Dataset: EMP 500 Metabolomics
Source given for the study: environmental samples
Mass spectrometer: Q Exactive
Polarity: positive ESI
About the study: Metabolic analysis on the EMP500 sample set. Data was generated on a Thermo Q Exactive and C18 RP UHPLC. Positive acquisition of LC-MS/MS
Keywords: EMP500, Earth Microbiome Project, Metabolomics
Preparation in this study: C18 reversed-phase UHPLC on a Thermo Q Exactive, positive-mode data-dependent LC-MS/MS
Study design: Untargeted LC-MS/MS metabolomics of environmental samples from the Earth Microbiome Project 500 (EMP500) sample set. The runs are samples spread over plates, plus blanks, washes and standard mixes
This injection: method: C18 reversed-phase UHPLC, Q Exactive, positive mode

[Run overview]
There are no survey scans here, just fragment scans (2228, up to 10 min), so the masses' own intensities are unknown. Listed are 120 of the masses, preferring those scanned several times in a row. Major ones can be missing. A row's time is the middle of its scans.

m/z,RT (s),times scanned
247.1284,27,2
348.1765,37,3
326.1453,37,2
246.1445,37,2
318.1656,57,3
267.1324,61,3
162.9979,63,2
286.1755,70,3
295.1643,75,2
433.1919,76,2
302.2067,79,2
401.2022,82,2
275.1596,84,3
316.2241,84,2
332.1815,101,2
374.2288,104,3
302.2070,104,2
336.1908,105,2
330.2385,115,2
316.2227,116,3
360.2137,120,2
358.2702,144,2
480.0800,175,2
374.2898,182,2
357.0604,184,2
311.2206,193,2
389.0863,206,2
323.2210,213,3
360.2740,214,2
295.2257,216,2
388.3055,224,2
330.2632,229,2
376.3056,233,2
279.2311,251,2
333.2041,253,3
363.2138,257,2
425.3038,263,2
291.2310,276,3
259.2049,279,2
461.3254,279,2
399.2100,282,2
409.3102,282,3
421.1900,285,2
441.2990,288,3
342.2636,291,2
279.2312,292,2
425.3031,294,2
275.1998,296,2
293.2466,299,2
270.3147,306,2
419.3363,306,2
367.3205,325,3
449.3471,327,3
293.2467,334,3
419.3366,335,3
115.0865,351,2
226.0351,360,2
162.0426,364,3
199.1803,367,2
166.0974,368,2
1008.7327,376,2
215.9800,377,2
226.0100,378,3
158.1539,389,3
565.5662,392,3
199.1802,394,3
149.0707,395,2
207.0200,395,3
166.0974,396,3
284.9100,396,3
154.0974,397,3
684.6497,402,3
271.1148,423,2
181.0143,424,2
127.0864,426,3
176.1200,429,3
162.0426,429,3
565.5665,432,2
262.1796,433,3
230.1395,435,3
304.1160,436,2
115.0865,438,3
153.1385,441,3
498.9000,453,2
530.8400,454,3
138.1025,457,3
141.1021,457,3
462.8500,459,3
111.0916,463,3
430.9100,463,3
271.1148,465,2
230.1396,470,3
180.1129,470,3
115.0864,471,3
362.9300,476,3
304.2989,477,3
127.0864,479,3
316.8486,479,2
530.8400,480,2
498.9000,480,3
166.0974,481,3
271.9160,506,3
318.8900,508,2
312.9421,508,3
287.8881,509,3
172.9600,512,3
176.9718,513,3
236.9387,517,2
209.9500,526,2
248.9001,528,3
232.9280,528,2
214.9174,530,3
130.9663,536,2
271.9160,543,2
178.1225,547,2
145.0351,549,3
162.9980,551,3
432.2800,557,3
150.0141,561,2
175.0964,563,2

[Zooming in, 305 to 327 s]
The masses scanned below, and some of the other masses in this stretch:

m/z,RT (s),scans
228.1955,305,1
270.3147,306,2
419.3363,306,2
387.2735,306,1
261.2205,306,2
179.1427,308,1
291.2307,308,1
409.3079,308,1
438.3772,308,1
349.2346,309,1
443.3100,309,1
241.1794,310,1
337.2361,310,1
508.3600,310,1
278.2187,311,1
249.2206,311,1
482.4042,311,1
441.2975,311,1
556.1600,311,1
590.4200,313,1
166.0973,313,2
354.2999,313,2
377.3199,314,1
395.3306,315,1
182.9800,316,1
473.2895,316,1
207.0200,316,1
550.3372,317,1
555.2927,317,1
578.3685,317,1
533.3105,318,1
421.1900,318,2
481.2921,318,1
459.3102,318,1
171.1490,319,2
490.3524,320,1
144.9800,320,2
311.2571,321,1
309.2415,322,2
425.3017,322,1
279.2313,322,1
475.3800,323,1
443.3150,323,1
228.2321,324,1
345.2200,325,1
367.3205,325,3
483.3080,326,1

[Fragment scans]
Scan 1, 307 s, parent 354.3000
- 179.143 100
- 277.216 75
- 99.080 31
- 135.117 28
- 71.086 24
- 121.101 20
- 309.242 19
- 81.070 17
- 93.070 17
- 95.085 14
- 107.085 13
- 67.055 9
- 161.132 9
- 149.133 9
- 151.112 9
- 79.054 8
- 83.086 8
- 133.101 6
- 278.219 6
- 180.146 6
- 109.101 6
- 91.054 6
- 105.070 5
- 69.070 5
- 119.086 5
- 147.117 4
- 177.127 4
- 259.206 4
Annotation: Ion formula C21H40NO3+; adduct and structure open.
Assigned peaks:
67.055 C5H7+
69.070 C5H9+
71.086 C5H11+
79.054 C6H7+
81.070 C6H9+
83.086 C6H11+
91.054 C7H7+
93.070 C7H9+
95.085 C7H11+
99.080 C6H11O+
105.070 C8H9+
107.085 C8H11+
109.101 C8H13+
119.086 C9H11+
121.101 C9H13+
133.101 C10H13+
135.117 C10H15+
147.117 C11H15+
149.133 C11H17+
151.112 C10H15O+
161.132 C12H17+
179.143 C12H19O+
277.216 C18H29O2+
309.242 C19H33O3+ loss of C2H7N

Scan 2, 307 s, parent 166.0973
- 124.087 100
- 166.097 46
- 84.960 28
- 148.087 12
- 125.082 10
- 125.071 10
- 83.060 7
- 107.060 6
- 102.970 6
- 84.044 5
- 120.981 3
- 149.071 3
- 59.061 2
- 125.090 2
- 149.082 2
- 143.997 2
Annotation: C8H12N3O+; most likely C8H11N3O as [M+H]+. No structure assigned.
Assigned peaks:
83.060 C4H7N2+ loss of C4H5NO
84.044 C4H6NO+ loss of C4H6N2
107.060 C6H7N2+ loss of C2H5NO
124.087 C6H10N3+ loss of C2H2O
125.071 C6H9N2O+ loss of C2H3N
148.087 C8H10N3+ loss of H2O
166.097 C8H12N3O+ (precursor)
Chance of each structure for C8H11N3O [M+H]+:
N-(2,4-diaminophenyl)acetamide, CC(=O)Nc1ccc(N)cc1N (0.08)
CC(=O)Nc1cnc(C)nc1C (in silico) (0.05)
N-(2,5-dimethylpyrimidin-4-yl)acetamide, CC(=O)Nc1nc(C)ncc1C (in silico) (0.03)
not listed (0.84)

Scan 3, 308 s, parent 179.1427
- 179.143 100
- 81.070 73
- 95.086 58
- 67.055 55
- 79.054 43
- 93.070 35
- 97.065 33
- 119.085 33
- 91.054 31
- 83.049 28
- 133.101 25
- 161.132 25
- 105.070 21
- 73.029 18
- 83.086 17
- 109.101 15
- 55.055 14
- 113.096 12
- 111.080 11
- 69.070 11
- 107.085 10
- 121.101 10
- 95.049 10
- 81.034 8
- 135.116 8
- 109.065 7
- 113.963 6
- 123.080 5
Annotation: Ion formula C12H19O+; adduct and structure open.
Assigned peaks:
55.055 C4H7+
67.055 C5H7+
69.070 C5H9+
79.054 C6H7+
81.034 C5H5O+ loss of C7H14
81.070 C6H9+ loss of C6H10O
83.049 C5H7O+ loss of C7H12
83.086 C6H11+ loss of C6H8O
91.054 C7H7+ loss of C5H12O
93.070 C7H9+ loss of C5H10O
95.049 C6H7O+ loss of C6H12
95.086 C7H11+ loss of C5H8O
97.065 C6H9O+ loss of C6H10
105.070 C8H9+ loss of C4H10O
107.085 C8H11+ loss of C4H8O
109.065 C7H9O+ loss of C5H10
109.101 C8H13+ loss of C4H6O
111.080 C7H11O+ loss of C5H8
113.096 C7H13O+ loss of C5H6
119.085 C9H11+ loss of C3H8O
121.101 C9H13+ loss of C3H6O
123.080 C8H11O+ loss of C4H8
133.101 C10H13+ loss of C2H6O
135.116 C10H15+ loss of C2H4O
161.132 C12H17+ loss of H2O
179.143 C12H19O+ (precursor)

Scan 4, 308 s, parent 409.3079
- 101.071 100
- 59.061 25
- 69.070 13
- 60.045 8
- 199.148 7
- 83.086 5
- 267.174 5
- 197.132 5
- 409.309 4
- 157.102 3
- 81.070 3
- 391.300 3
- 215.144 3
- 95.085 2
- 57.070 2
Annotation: Ion formula probably C28H41O2+. This scan alone may not settle the call. Some main peaks are unassigned, so the spectrum may be mixed.

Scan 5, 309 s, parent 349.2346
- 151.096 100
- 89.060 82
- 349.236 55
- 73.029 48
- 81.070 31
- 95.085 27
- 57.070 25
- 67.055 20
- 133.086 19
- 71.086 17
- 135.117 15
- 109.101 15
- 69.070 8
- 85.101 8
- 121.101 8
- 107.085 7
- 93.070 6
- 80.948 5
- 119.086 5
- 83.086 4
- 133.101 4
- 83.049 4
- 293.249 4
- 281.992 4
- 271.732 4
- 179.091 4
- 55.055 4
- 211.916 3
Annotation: Ion formula probably C21H33O4+. This scan alone may not settle the call.
Assigned peaks:
57.070 C4H9+
67.055 C5H7+
69.070 C5H9+
71.086 C5H11+
73.029 C3H5O2+
81.070 C6H9+
83.086 C6H11+
85.101 C6H13+
93.070 C7H9+
95.085 C7H11+
107.085 C8H11+
109.101 C8H13+
119.086 C9H11+
121.101 C9H13+
133.101 C10H13+
135.117 C10H15+
151.096 C6H15O4+
349.236 C21H33O4+ (precursor)

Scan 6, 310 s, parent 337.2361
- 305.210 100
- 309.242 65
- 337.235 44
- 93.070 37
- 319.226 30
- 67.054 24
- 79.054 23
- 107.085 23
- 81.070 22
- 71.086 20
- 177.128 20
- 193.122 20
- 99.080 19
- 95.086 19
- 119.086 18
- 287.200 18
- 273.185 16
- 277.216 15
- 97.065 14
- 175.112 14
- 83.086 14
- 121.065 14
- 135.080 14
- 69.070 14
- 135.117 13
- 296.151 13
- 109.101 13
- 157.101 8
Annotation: Ion formula C20H33O4+; adduct and structure open.
Assigned peaks:
67.054 C5H7+
69.070 C5H9+
71.086 C5H11+
79.054 C6H7+
81.070 C6H9+
83.086 C6H11+
93.070 C7H9+
95.086 C7H11+
97.065 C6H9O+
99.080 C6H11O+
107.085 C8H11+
109.101 C8H13+
119.086 C9H11+
121.065 C8H9O+
135.080 C9H11O+
135.117 C10H15+
157.101 C12H13+
175.112 C12H15O+
177.128 C12H17O+
193.122 C12H17O2+
273.185 C18H25O2+
277.216 C18H29O2+ loss of C2H4O2
287.200 C19H27O2+
305.210 C19H29O3+ loss of CH4O
309.242 C19H33O3+ loss of CO
319.226 C20H31O3+ loss of H2O
337.235 C20H33O4+ (precursor)

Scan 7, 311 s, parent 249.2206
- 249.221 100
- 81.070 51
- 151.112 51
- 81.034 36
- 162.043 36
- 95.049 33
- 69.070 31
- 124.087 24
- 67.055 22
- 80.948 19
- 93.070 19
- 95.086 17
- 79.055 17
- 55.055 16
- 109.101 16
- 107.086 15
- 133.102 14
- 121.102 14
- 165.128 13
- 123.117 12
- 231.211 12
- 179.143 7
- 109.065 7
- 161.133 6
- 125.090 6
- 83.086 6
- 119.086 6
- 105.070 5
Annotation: Ion formula C17H29O+; adduct and structure open.
Assigned peaks:
55.055 C4H7+
67.055 C5H7+
69.070 C5H9+
79.055 C6H7+
81.034 C5H5O+
81.070 C6H9+
83.086 C6H11+
93.070 C7H9+
95.049 C6H7O+
95.086 C7H11+
105.070 C8H9+
107.086 C8H11+
109.065 C7H9O+
109.101 C8H13+
119.086 C9H11+
121.102 C9H13+
123.117 C9H15+
133.102 C10H13+
151.112 C10H15O+ loss of C7H14
161.133 C12H17+ loss of C5H12O
165.128 C11H17O+ loss of C6H12
179.143 C12H19O+ loss of C5H10
231.211 C17H27+ loss of H2O
249.221 C17H29O+ (precursor)

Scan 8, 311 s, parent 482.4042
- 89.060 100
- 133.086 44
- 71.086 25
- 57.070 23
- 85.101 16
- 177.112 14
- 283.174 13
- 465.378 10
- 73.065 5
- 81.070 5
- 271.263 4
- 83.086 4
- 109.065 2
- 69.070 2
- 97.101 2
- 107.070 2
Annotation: C25H56NO7+; most likely C25H52O7 as [M+NH4]+. No structure assigned.
Assigned peaks:
57.070 C4H9+
71.086 C5H11+
73.065 C4H9O+
81.070 C6H9+
85.101 C6H13+
283.174 C12H27O7+
465.378 C25H53O7+ loss of NH3

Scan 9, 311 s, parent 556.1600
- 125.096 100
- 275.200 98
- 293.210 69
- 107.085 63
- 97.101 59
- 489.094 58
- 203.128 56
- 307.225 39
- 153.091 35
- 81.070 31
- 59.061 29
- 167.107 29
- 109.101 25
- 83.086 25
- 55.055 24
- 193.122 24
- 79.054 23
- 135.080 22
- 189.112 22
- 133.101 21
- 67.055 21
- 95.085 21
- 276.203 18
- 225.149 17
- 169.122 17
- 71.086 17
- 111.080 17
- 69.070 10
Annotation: Fragments with one fitting formula: 135.080 C9H11O+, 133.101 C10H13+, 125.096 C8H13O+, 109.101 C8H13+, 107.085 C8H11+, 97.101 C7H13+, 95.085 C7H11+, 83.086 C6H11+, 81.070 C6H9+, 79.054 C6H7+, 71.086 C5H11+, 69.070 C5H9+, 67.055 C5H7+, 59.061 C2H7N2+, 55.055 C4H7+. Tentative formulas, best first: C19H30N3O16+, score 0.26.

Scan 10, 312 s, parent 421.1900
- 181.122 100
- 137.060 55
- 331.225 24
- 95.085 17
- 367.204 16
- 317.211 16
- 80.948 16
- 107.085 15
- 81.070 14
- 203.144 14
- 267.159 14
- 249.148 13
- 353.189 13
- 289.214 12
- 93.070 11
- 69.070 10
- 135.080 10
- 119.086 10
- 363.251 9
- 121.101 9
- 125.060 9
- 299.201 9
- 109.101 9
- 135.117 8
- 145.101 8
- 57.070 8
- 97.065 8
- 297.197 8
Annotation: Fragments with one fitting formula: 145.101 C11H13+, 135.117 C10H15+, 125.060 C7H9O2+, 121.101 C9H13+, 119.086 C9H11+, 109.101 C8H13+, 107.085 C8H11+, 97.065 C6H9O+, 95.085 C7H11+, 93.070 C7H9+, 81.070 C6H9+, 69.070 C5H9+, 57.070 C4H9+. Tentative formulas, best first: C20H29N4O4S+, score 0.19.

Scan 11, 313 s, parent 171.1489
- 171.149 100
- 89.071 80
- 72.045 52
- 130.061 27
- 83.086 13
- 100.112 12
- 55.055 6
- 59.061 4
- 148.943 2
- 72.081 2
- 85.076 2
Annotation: C9H19N2O+; most likely C9H18N2O as [M+H]+. No structure assigned.
Assigned peaks:
55.055 C4H7+
59.061 C2H7N2+
72.045 C3H6NO+ loss of C6H13N
83.086 C6H11+ loss of C3H8N2O
89.071 C3H9N2O+ loss of C6H10
100.112 C6H14N+ loss of C3H5NO
171.149 C9H19N2O+ (precursor)

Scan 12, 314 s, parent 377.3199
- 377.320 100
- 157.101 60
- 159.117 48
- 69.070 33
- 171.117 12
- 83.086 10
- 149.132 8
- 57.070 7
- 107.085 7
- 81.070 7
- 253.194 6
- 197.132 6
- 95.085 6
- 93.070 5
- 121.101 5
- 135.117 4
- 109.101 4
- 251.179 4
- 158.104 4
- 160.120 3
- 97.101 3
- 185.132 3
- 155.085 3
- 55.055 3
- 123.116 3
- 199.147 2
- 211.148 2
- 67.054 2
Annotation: Ion formula C28H41+; adduct and structure open.
Assigned peaks:
55.055 C4H7+
57.070 C4H9+
69.070 C5H9+
81.070 C6H9+
83.086 C6H11+
93.070 C7H9+
95.085 C7H11+
97.101 C7H13+
107.085 C8H11+
109.101 C8H13+
121.101 C9H13+
123.116 C9H15+
135.117 C10H15+
149.132 C11H17+
155.085 C12H11+
157.101 C12H13+
159.117 C12H15+
171.117 C13H15+
185.132 C14H17+
197.132 C15H17+
251.179 C19H23+
253.194 C19H25+
377.320 C28H41+ (precursor)
Chance of each structure for C28H44O2 [M+H-2H2O]+:
CC1=C(C=CC2=CCCC3(C)C2CCC3C(C)C=CC(C)C(C)C)CC(O)CC1O (0.06)
CC(C)C(C)C=CC(C)C1CCC2C3=C(CCC21C)C1(C)CCC(O)CC1(O)C=C3 (in silico) (0.05)
not listed (0.89)

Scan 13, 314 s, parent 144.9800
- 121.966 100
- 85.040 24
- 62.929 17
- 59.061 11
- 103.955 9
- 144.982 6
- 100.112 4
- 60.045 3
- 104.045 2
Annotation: Reads as inorganic or metal-containing ion. This scan alone may not settle the call.

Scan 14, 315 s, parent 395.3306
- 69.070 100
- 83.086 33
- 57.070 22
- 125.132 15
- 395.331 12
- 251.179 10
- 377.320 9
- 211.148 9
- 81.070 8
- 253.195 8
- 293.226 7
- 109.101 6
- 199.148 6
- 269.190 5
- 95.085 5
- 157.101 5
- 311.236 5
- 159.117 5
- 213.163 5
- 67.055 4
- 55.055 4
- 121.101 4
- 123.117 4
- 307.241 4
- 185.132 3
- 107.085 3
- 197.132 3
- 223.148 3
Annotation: C28H43O+; most likely C28H42O as [M+H]+. No structure assigned. Class: Steroids and steroid derivatives.
Assigned peaks:
55.055 C4H7+
57.070 C4H9+
67.055 C5H7+
69.070 C5H9+
81.070 C6H9+
83.086 C6H11+
95.085 C7H11+
109.101 C8H13+
125.132 C9H17+
157.101 C12H13+
159.117 C12H15+
199.148 C15H19+
211.148 C16H19+
213.163 C16H21+
251.179 C19H23+
253.195 C19H25+
269.190 C19H25O+
293.226 C22H29+
311.236 C22H31O+ loss of C6H12
377.320 C28H41+ loss of H2O
395.331 C28H43O+ (precursor)
Chance of each structure:
CC(C)C(C)C=CC(C)C1CC=C2C3=C(CCC21C)C1(C)CCC(O)CC1=CC3 as [M+H]+ (0.18)
Cerevisterol, CC(C)C(C)C=CC(C)C1CCC2C3=CC(O)C4(O)CC(O)CCC4(C)C3CCC21C as [M+H-2H2O]+ (0.14)
not listed (0.68)

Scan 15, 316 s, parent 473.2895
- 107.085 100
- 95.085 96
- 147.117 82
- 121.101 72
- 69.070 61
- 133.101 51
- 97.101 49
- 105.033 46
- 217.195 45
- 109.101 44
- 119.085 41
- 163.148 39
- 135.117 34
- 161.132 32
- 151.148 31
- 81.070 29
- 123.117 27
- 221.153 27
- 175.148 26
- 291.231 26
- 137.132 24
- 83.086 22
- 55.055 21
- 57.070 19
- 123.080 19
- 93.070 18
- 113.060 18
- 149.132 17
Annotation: C28H41O6+; most likely C28H40O6 as [M+H]+. No structure assigned.
Assigned peaks:
55.055 C4H7+
57.070 C4H9+
69.070 C5H9+
81.070 C6H9+
83.086 C6H11+
93.070 C7H9+
95.085 C7H11+
97.101 C7H13+
105.033 C7H5O+
107.085 C8H11+
109.101 C8H13+
113.060 C6H9O2+
119.085 C9H11+
121.101 C9H13+
123.080 C8H11O+
123.117 C9H15+
133.101 C10H13+
135.117 C10H15+
137.132 C10H17+
147.117 C11H15+
149.132 C11H17+
151.148 C11H19+
161.132 C12H17+
163.148 C12H19+
175.148 C13H19+
217.195 C16H25+
221.153 C14H21O2+
291.231 C19H31O2+

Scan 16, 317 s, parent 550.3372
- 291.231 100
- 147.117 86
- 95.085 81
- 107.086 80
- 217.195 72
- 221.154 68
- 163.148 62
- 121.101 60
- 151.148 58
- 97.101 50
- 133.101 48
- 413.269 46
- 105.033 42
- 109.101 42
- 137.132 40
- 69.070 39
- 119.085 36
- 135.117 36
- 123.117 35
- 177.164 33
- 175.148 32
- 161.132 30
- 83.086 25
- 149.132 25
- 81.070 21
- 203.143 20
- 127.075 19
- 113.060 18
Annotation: C30H48NO8+; most likely C30H44O8 as [M+NH4]+. No structure assigned.
Assigned peaks:
69.070 C5H9+
81.070 C6H9+
83.086 C6H11+
95.085 C7H11+
97.101 C7H13+
105.033 C7H5O+
107.086 C8H11+
109.101 C8H13+
113.060 C6H9O2+
119.085 C9H11+
121.101 C9H13+
123.117 C9H15+
127.075 C7H11O2+
133.101 C10H13+
135.117 C10H15+
137.132 C10H17+
147.117 C11H15+
149.132 C11H17+
151.148 C11H19+
161.132 C12H17+
163.148 C12H19+
175.148 C13H19+
177.164 C13H21+
203.143 C14H19O+
217.195 C16H25+
221.154 C14H21O2+
291.231 C19H31O2+
413.269 C26H37O4+

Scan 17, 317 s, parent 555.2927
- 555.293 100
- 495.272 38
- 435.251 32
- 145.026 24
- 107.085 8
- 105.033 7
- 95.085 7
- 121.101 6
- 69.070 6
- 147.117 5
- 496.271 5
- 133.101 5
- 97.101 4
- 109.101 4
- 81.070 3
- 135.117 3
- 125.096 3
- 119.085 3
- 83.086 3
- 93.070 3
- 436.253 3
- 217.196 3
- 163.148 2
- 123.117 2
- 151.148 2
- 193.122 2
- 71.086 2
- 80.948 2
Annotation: Elutes with scan 16, and the two masses fit one molecule, C30H44O8, as [M+NH4]+ there and [M+Na]+ here. So this ion is probably C30H44NaO8+.
Assigned peaks:
69.070 C5H9+
71.086 C5H11+
81.070 C6H9+
83.086 C6H11+
93.070 C7H9+
95.085 C7H11+
97.101 C7H13+
105.033 C7H5O+
107.085 C8H11+
109.101 C8H13+
119.085 C9H11+
121.101 C9H13+
123.117 C9H15+
125.096 C8H13O+
133.101 C10H13+
135.117 C10H15+
145.026 C7H6NaO2+
147.117 C11H15+
151.148 C11H19+
163.148 C12H19+
193.122 C12H17O2+
217.196 C16H25+
495.272 C28H40NaO6+ loss of C2H4O2
555.293 C30H44NaO8+ (precursor)

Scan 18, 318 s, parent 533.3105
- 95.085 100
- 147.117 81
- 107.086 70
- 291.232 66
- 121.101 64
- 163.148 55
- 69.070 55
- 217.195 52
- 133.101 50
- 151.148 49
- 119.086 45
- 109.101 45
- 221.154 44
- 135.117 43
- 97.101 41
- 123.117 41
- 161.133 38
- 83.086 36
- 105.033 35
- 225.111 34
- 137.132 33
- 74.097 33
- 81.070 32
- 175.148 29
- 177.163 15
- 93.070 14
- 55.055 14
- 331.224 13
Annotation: Comes out with scan 16, and the two masses fit one molecule, C30H44O8, as [M+NH4]+ there and [M+H]+ here. The ion is then C30H45O8+.
Assigned peaks:
55.055 C4H7+
69.070 C5H9+
81.070 C6H9+
83.086 C6H11+
93.070 C7H9+
95.085 C7H11+
97.101 C7H13+
105.033 C7H5O+
107.086 C8H11+
109.101 C8H13+
119.086 C9H11+
121.101 C9H13+
123.117 C9H15+
133.101 C10H13+
135.117 C10H15+
137.132 C10H17+
147.117 C11H15+
151.148 C11H19+
161.133 C12H17+
163.148 C12H19+
175.148 C13H19+
177.163 C13H21+
217.195 C16H25+
221.154 C14H21O2+
291.232 C19H31O2+

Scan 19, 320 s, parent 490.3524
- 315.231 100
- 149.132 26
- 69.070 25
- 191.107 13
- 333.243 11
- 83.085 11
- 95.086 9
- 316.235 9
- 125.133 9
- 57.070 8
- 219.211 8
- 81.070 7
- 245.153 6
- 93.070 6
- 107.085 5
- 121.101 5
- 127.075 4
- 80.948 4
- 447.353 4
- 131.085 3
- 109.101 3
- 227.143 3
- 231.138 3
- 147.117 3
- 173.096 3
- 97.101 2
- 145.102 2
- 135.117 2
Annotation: C29H48NO5+; most likely C29H44O5 as [M+NH4]+. No structure assigned. This scan alone may not settle the call.
Assigned peaks:
57.070 C4H9+
69.070 C5H9+
81.070 C6H9+
83.085 C6H11+
93.070 C7H9+
95.086 C7H11+
107.085 C8H11+
121.101 C9H13+
125.133 C9H17+
127.075 C7H11O2+
149.132 C11H17+
191.107 C12H15O2+
219.211 C16H27+
245.153 C16H21O2+
315.231 C21H31O2+
333.243 C21H33O3+

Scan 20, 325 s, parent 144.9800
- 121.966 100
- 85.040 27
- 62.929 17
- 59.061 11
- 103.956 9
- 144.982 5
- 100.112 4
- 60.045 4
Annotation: Reads as inorganic or metal-containing ion. This scan alone may not settle the call.

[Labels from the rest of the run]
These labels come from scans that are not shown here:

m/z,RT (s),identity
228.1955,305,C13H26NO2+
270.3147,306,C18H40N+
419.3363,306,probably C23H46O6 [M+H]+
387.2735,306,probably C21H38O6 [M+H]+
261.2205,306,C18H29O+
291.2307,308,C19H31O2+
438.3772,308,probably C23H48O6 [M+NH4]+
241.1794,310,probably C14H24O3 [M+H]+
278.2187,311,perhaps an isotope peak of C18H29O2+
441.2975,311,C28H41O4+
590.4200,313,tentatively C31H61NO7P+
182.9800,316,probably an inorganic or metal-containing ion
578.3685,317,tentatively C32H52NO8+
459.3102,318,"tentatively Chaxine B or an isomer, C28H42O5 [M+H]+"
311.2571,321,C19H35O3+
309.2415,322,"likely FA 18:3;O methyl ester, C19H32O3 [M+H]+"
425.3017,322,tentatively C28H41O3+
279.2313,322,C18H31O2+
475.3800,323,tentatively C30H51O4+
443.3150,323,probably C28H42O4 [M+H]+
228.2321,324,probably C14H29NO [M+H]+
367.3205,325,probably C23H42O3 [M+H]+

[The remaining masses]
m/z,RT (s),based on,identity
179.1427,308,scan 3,C12H19O+
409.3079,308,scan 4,tentatively C28H41O2+ (the spectrum may be mixed)
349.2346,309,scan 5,tentatively C21H33O4+
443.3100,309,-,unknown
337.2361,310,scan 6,C20H33O4+
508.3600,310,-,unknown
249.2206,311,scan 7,C17H29O+
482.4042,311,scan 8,probably C25H52O7 [M+NH4]+
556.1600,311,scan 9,unknown
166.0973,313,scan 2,probably C8H11N3O [M+H]+
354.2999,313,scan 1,C21H40NO3+
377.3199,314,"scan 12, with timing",probably [M+H-H2O]+ of the molecule that gives 395.3306 (C28H42O)
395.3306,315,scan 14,probably C28H42O [M+H]+
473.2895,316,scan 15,probably C28H40O6 [M+H]+
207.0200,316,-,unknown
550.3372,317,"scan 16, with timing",probably [M+NH4]+ of the molecule that gives 533.3105 (C30H44O8)
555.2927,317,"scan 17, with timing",probably [M+Na]+ of the molecule that gives 533.3105 (C30H44O8)
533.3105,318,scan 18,probably C30H44O8 [M+H]+
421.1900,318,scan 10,unknown
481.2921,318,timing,probably [M+Na]+ of the molecule that gives 459.3102 (tentatively Chaxine B or an isomer)
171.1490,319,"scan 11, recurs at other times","probably C9H18N2O [M+H]+ (perhaps background, or a peak's tail)"
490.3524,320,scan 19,probably C29H44O5 [M+NH4]+
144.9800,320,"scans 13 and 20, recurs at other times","probably an inorganic or metal-containing ion (perhaps background, or a peak's tail)"
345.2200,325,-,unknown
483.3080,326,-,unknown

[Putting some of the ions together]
- At 315 s, 2 masses probably come from one molecule, C28H42O: 395.3306 [M+H]+ and 377.3199 [M+H-H2O]+.
- At 318 s, 3 masses probably come from one molecule, C30H44O8: 533.3105 [M+H]+, 555.2927 [M+Na]+ and 550.3372 [M+NH4]+.
- At 318 s, 2 masses probably come from one molecule, tentatively Chaxine B or an isomer (C28H42O5): 459.3102 [M+H]+ and 481.2921 [M+Na]+.